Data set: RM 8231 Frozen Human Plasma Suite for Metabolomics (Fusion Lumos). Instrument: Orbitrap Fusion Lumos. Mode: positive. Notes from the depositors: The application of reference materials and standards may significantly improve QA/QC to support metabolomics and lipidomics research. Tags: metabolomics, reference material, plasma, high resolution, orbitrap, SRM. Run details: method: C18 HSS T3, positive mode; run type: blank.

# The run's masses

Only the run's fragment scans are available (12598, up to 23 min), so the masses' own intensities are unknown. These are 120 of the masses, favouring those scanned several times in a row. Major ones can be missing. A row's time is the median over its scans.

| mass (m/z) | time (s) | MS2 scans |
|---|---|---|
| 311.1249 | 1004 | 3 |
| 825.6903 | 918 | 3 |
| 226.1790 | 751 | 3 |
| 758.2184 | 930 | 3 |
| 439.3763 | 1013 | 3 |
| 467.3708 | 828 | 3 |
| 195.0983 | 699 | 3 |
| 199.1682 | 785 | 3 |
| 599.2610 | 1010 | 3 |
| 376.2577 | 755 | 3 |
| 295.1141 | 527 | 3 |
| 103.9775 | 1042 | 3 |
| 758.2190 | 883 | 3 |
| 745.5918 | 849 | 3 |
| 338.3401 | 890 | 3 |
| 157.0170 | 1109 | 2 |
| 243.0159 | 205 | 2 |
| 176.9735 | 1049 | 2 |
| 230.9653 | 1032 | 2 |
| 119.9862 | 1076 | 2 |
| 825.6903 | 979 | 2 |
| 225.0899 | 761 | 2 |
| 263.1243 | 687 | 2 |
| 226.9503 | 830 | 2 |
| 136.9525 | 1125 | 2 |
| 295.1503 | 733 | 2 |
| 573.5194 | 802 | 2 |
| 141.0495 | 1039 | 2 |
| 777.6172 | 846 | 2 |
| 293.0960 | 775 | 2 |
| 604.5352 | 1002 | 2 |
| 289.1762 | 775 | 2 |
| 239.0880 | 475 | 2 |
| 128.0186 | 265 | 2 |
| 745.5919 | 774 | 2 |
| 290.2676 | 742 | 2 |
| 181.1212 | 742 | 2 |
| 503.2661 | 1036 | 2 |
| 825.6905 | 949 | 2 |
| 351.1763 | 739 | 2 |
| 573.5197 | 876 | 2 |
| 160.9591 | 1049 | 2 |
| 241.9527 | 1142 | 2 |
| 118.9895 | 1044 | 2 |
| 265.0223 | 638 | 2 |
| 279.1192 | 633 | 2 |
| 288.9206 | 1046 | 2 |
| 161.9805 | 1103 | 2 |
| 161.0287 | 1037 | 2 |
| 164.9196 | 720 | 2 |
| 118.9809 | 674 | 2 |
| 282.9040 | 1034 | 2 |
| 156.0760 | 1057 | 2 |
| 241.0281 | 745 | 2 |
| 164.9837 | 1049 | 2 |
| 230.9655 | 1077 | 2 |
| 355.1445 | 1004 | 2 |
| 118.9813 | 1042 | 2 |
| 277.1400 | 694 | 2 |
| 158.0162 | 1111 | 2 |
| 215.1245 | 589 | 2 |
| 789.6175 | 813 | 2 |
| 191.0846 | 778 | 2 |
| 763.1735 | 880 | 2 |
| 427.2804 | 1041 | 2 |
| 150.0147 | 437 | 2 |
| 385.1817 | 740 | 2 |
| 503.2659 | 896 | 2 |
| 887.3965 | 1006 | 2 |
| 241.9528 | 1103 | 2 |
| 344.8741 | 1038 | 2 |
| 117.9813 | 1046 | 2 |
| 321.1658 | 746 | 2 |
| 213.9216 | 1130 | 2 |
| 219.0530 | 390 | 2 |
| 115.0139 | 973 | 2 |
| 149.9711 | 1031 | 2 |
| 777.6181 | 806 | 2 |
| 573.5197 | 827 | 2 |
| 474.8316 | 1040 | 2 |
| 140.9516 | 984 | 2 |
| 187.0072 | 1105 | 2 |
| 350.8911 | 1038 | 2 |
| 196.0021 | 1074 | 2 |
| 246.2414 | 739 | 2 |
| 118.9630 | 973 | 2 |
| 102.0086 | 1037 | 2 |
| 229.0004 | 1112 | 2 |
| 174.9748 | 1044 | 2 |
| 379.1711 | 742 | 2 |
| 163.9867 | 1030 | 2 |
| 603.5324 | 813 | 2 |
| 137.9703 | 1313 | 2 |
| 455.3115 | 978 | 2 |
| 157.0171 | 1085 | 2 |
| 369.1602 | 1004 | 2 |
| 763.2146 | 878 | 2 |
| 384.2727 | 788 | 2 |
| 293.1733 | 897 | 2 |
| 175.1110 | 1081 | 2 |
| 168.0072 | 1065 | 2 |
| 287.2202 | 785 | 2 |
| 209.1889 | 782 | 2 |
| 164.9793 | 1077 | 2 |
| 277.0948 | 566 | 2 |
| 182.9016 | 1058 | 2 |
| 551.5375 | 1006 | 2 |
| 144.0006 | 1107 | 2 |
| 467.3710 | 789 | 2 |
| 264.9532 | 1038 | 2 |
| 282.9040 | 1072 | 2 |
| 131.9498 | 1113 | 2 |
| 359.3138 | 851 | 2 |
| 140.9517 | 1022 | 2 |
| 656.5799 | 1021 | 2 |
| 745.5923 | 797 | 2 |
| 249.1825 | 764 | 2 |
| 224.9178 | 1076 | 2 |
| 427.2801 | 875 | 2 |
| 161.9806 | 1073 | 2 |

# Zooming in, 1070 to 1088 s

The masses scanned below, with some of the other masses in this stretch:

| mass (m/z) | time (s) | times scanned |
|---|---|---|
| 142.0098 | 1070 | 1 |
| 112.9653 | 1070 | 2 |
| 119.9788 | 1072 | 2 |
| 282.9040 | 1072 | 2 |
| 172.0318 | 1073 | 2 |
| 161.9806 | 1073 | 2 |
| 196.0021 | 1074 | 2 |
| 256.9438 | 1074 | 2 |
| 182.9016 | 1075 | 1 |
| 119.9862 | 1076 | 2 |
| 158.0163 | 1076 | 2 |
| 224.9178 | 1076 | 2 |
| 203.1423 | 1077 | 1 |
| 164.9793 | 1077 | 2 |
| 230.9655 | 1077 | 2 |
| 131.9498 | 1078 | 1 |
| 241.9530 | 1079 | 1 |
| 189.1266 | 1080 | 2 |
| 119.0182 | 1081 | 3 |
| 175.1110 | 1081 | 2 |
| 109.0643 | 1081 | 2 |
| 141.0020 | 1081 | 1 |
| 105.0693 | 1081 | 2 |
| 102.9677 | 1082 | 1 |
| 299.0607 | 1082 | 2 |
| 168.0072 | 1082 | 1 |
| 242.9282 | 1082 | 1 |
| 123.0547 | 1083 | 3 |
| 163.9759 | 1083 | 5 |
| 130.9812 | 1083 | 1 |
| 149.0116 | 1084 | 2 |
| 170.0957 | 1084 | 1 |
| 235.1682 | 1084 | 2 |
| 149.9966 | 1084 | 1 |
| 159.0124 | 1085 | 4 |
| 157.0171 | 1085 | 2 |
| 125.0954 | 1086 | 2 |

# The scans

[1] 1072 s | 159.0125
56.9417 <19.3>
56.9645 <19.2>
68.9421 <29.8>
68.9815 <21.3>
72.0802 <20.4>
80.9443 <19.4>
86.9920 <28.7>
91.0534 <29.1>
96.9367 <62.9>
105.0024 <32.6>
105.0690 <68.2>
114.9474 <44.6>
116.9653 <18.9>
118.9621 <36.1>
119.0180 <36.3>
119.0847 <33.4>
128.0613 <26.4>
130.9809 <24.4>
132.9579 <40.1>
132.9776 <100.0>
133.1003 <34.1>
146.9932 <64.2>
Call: Reads as inorganic or metal-containing ion. A better scan would help confirm this.

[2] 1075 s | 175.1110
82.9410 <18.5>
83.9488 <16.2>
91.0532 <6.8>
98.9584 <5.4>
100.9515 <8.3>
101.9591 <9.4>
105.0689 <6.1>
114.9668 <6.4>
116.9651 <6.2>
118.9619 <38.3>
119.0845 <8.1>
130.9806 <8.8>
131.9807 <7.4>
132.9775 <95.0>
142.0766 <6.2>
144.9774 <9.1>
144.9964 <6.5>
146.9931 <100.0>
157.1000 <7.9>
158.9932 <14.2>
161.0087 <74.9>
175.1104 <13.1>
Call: Best ion formula, uncertain: C12H15O+. Much of the strong signal is not assigned to this ion.

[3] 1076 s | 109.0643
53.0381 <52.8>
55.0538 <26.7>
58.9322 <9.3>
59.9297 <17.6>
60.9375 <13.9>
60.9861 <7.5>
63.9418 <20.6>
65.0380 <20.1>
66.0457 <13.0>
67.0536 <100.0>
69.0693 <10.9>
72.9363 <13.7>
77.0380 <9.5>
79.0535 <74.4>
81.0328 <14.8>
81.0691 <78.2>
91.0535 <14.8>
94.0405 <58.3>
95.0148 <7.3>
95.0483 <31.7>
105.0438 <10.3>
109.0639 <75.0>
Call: Ion C7H9O+, likely [M+H]+ of C7H8O; structure open.
Annotated peaks:
  53.0381: C4H5+ loss of C3H4O
  55.0538: C4H7+ loss of C3H2O
  65.0380: C5H5+ loss of C2H4O
  67.0536: C5H7+ loss of C2H2O
  77.0380: C6H5+ loss of CH4O
  79.0535: C6H7+ loss of CH2O
  81.0328: C5H5O+ loss of C2H4
  81.0691: C6H9+ loss of CO
  91.0535: C7H7+ loss of H2O
  94.0405: C6H6O+•
  95.0483: C6H7O+ loss of CH2
  109.0639: C7H9O+ precursor

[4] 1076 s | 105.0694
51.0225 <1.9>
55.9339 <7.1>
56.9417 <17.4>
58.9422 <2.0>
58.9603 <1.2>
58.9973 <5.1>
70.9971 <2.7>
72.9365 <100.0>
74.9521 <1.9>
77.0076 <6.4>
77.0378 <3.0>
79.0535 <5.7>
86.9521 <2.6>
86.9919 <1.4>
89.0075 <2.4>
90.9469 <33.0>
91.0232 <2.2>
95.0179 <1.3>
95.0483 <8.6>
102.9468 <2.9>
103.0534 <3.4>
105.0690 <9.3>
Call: Best ion formula, uncertain: C8H9+. Much of the strong signal is not assigned to this ion.

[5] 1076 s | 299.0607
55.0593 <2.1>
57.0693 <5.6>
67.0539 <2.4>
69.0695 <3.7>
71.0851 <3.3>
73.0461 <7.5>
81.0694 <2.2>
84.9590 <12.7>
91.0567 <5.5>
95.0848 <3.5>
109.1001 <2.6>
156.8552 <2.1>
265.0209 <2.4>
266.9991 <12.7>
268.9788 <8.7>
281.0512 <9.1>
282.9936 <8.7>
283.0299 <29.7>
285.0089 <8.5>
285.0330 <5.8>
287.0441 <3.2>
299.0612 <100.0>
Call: By mass alone: 95.0848 C7H11+, 81.0694 C6H9+, 71.0851 C5H11+, 69.0695 C5H9+, 67.0539 C5H7+, 57.0693 C4H9+.

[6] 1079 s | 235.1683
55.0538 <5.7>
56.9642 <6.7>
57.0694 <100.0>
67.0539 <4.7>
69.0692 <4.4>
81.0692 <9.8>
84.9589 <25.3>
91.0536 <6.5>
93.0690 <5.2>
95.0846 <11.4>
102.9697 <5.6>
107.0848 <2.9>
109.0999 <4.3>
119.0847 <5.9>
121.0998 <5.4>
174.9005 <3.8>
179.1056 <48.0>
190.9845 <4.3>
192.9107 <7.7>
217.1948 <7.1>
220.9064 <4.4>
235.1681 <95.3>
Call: Tentatively 3,5-Ditert-butyl-4-hydroxybenzaldehyde, CC(C)(C)c1cc(C=O)cc(C(C)(C)C)c1O or a related isomer (C15H22O2, [M+H]+).
Chance of each structure for C15H22O2 [M+H]+:
  3,5-Ditert-butyl-4-hydroxybenzaldehyde, CC(C)(C)c1cc(C=O)cc(C(C)(C)C)c1O: 0.26
  3,5-Di-tert-butylsalicylaldehyde, CC(C)(C)c1cc(C=O)c(O)c(C(C)(C)C)c1: 0.12
  none of these: 0.62
Annotated peaks:
  55.0538: C4H7+
  57.0694: C4H9+
  67.0539: C5H7+
  69.0692: C5H9+
  81.0692: C6H9+
  91.0536: C7H7+
  93.0690: C7H9+
  95.0846: C7H11+
  109.0999: C8H13+
  119.0847: C9H11+
  121.0998: C9H13+
  179.1056: C11H15O2+ loss of C4H8
  235.1681: C15H23O2+ precursor

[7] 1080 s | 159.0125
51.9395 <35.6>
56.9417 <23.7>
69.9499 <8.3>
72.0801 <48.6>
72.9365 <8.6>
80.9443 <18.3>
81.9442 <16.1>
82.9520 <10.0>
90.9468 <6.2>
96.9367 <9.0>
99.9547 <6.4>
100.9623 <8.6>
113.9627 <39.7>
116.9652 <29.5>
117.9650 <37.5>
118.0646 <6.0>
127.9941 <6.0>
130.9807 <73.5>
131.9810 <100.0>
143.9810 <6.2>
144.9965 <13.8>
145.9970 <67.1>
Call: Reads as inorganic or metal-containing ion.

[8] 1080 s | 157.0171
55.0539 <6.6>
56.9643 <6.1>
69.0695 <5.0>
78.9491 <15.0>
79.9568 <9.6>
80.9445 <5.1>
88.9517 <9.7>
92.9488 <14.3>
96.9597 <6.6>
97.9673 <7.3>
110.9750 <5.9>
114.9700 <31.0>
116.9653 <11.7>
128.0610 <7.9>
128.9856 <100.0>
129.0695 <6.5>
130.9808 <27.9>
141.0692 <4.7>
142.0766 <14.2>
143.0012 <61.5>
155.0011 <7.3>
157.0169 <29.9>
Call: Precursor loses C2H4 to 128.9856, C3H6 to 114.9700.

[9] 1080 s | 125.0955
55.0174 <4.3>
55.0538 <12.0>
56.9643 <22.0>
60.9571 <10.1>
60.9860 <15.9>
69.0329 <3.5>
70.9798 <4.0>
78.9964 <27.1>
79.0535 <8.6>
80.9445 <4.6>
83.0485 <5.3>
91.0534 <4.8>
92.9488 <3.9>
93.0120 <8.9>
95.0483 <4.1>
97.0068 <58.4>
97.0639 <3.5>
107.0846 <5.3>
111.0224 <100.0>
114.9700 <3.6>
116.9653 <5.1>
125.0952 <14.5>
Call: Ion C8H13O+, likely [M+H]+ of C8H12O; structure open. Much of the strong signal is not assigned to this ion.

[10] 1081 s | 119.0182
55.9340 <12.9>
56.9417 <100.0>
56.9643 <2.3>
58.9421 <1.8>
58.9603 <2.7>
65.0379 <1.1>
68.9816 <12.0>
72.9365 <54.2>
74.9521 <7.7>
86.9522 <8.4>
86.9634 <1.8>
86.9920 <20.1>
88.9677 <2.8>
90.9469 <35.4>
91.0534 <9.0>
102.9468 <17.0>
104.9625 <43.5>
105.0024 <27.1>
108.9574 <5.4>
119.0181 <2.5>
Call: Reads as inorganic or metal-containing ion.

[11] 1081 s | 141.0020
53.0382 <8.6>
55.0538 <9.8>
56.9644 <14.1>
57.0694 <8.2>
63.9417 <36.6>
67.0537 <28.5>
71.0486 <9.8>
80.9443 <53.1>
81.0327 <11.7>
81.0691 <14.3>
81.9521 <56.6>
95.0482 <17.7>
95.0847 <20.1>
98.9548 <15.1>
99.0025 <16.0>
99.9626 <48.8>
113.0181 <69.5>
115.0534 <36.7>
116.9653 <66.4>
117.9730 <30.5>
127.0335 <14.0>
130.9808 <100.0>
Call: Reads as inorganic or metal-containing ion. A better scan would help confirm this.

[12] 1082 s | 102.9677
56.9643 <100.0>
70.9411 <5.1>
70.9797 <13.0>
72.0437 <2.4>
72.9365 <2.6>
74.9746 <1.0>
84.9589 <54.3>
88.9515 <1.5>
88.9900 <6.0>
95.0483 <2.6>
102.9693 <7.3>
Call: Reads as inorganic or metal-containing ion.

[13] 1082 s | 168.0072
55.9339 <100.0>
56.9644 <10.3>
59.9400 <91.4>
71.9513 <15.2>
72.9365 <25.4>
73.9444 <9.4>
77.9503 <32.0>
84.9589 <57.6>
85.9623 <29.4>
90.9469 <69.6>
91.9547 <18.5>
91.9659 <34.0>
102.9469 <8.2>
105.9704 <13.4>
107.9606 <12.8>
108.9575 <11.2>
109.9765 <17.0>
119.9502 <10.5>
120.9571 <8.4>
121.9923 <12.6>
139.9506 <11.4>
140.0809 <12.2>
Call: Reads as inorganic or metal-containing ion.

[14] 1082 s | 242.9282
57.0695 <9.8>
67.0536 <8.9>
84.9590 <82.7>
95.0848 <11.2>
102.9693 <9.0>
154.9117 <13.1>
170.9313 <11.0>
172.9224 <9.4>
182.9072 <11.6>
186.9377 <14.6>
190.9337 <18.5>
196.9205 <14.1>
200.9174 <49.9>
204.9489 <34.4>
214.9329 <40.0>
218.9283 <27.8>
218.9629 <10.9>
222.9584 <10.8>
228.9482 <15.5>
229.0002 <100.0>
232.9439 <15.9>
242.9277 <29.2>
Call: Precursor loses CO to 214.9329, C2H2O to 200.9174, C2H4O2 to 182.9072.

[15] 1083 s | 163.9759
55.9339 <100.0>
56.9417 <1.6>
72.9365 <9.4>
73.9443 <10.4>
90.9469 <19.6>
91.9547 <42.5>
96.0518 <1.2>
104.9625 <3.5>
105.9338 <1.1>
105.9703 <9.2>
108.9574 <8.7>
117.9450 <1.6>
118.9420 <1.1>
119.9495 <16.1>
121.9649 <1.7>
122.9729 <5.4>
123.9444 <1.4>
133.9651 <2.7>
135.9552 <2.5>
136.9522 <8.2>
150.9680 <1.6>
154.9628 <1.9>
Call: Reads as inorganic or metal-containing ion.

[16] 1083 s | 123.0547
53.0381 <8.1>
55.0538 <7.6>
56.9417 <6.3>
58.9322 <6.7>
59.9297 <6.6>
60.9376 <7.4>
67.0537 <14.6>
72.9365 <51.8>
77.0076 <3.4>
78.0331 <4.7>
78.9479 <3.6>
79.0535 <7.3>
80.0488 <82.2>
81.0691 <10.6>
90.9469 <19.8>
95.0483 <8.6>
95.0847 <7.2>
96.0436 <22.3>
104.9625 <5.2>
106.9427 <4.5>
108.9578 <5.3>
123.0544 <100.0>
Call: Likely Nicotinamide, NC(=O)c1cccnc1 or a close isomer (C6H6N2O, [M+H]+). Likely class: Pyridines and derivatives.
Chance of each structure for C6H6N2O [M+H]+:
  Nicotinamide, NC(=O)c1cccnc1: 0.42
  none of these: 0.58
Annotated peaks:
  53.0381: C4H5+ loss of C2H2N2O
  55.0538: C4H7+ loss of C2N2O
  67.0537: C5H7+ loss of CN2O
  78.0331: C5H4N+ loss of CH3NO
  80.0488: C5H6N+ loss of HNCO
  96.0436: C5H6NO+ loss of HCN
  123.0544: C6H7N2O+ precursor

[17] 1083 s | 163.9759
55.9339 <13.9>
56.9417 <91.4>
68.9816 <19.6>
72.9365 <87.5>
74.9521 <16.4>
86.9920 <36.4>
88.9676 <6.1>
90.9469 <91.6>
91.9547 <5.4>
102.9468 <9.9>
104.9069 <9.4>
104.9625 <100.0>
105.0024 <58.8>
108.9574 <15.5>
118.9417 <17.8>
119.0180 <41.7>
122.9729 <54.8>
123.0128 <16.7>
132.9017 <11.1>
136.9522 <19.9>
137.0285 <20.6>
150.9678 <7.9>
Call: Reads as inorganic or metal-containing ion.

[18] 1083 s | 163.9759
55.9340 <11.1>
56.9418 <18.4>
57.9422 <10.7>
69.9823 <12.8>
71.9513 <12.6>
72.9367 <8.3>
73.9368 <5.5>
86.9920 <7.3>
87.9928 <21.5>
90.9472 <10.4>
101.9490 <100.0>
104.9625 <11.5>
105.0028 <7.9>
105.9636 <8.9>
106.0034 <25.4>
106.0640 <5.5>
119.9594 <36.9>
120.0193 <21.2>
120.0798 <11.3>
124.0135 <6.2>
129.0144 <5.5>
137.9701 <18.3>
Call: Reads as inorganic or metal-containing ion. A better scan would help confirm this.

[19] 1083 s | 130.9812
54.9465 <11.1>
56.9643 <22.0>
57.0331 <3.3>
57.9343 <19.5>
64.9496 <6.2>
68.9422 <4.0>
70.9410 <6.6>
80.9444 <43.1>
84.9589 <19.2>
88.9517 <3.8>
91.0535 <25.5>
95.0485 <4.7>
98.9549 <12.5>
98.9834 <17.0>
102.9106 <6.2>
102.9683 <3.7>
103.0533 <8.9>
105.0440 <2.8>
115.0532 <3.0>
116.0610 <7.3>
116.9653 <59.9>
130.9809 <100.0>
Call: Precursor loses CH4O to 98.9549.

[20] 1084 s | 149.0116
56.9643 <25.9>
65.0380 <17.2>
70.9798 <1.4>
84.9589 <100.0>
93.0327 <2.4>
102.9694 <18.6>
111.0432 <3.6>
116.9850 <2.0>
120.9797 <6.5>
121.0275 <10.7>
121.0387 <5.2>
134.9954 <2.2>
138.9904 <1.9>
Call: Likely calcium adduct ion: CaC3H9O4+. A better scan would help confirm this.

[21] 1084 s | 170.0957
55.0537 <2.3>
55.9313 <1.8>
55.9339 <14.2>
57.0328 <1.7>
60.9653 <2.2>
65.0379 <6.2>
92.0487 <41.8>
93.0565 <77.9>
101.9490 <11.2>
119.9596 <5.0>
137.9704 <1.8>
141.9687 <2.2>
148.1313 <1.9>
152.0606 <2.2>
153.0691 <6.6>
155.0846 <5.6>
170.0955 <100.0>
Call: The ion is C12H12N+. Likely class: Benzene and substituted derivatives.
Annotated peaks:
  65.0379: C5H5+
  92.0487: C6H6N+ loss of C6H6
  93.0565: C6H7N+•
  153.0691: C12H9+ loss of NH3
  170.0955: C12H12N+ precursor

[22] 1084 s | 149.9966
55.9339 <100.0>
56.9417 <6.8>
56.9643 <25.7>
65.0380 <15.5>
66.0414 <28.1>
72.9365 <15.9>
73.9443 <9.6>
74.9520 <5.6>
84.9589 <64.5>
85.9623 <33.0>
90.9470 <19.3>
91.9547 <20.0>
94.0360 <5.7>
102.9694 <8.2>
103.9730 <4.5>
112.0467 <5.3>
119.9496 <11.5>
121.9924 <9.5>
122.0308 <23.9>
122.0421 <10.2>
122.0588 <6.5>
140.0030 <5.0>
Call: Reads as inorganic or metal-containing ion.

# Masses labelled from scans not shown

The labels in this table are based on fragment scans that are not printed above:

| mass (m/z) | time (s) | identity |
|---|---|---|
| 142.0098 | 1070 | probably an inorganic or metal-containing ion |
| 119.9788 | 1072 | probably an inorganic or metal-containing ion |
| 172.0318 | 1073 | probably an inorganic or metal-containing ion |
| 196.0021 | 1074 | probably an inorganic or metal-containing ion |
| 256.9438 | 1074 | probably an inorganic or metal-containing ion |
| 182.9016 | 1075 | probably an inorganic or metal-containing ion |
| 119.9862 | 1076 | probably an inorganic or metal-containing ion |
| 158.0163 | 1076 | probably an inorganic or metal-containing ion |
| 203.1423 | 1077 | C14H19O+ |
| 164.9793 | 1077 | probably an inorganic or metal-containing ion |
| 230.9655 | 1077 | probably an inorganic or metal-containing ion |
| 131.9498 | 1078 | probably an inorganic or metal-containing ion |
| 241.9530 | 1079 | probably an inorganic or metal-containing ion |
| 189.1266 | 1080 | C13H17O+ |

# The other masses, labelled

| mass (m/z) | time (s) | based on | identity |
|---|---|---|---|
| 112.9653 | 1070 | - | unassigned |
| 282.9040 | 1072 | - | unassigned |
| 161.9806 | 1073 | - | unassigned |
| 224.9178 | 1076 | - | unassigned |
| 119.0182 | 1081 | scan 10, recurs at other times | probably an inorganic or metal-containing ion (perhaps background, or a peak's tail) |
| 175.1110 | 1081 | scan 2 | tentatively C12H15O+ (the spectrum may be mixed) |
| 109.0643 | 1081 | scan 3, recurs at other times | probably C7H8O [M+H]+ (perhaps background, or a peak's tail) |
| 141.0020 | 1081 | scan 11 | probably an inorganic or metal-containing ion |
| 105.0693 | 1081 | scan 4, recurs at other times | tentatively C8H9+ (the spectrum may be mixed) (perhaps background, or a peak's tail) |
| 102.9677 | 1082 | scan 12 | probably an inorganic or metal-containing ion |
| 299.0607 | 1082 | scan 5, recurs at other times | unassigned (perhaps background, or a peak's tail) |
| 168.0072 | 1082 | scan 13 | probably an inorganic or metal-containing ion |
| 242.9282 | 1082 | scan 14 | unassigned |
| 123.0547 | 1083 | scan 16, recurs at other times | likely Nicotinamide or an isomer, C6H6N2O [M+H]+ (perhaps background, or a peak's tail) |
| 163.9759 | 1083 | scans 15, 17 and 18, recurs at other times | probably an inorganic or metal-containing ion (perhaps background, or a peak's tail) |
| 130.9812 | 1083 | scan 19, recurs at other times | unassigned (perhaps background, or a peak's tail) |
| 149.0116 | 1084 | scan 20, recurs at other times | probably a calcium adduct ion (perhaps background, or a peak's tail) |
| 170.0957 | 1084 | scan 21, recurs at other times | C12H12N+ (perhaps background, or a peak's tail) |
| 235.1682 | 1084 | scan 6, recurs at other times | tentatively 3,5-Ditert-butyl-4-hydroxybenzaldehyde or an isomer, C15H22O2 [M+H]+, usually a lab contaminant (perhaps background, or a peak's tail) |
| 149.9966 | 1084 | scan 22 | probably an inorganic or metal-containing ion |
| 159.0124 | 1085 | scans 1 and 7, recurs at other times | probably an inorganic or metal-containing ion (perhaps background, or a peak's tail) |
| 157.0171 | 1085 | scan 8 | unassigned |
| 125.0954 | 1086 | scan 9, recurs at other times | probably C8H12O [M+H]+ (the spectrum may be mixed) (perhaps background, or a peak's tail) |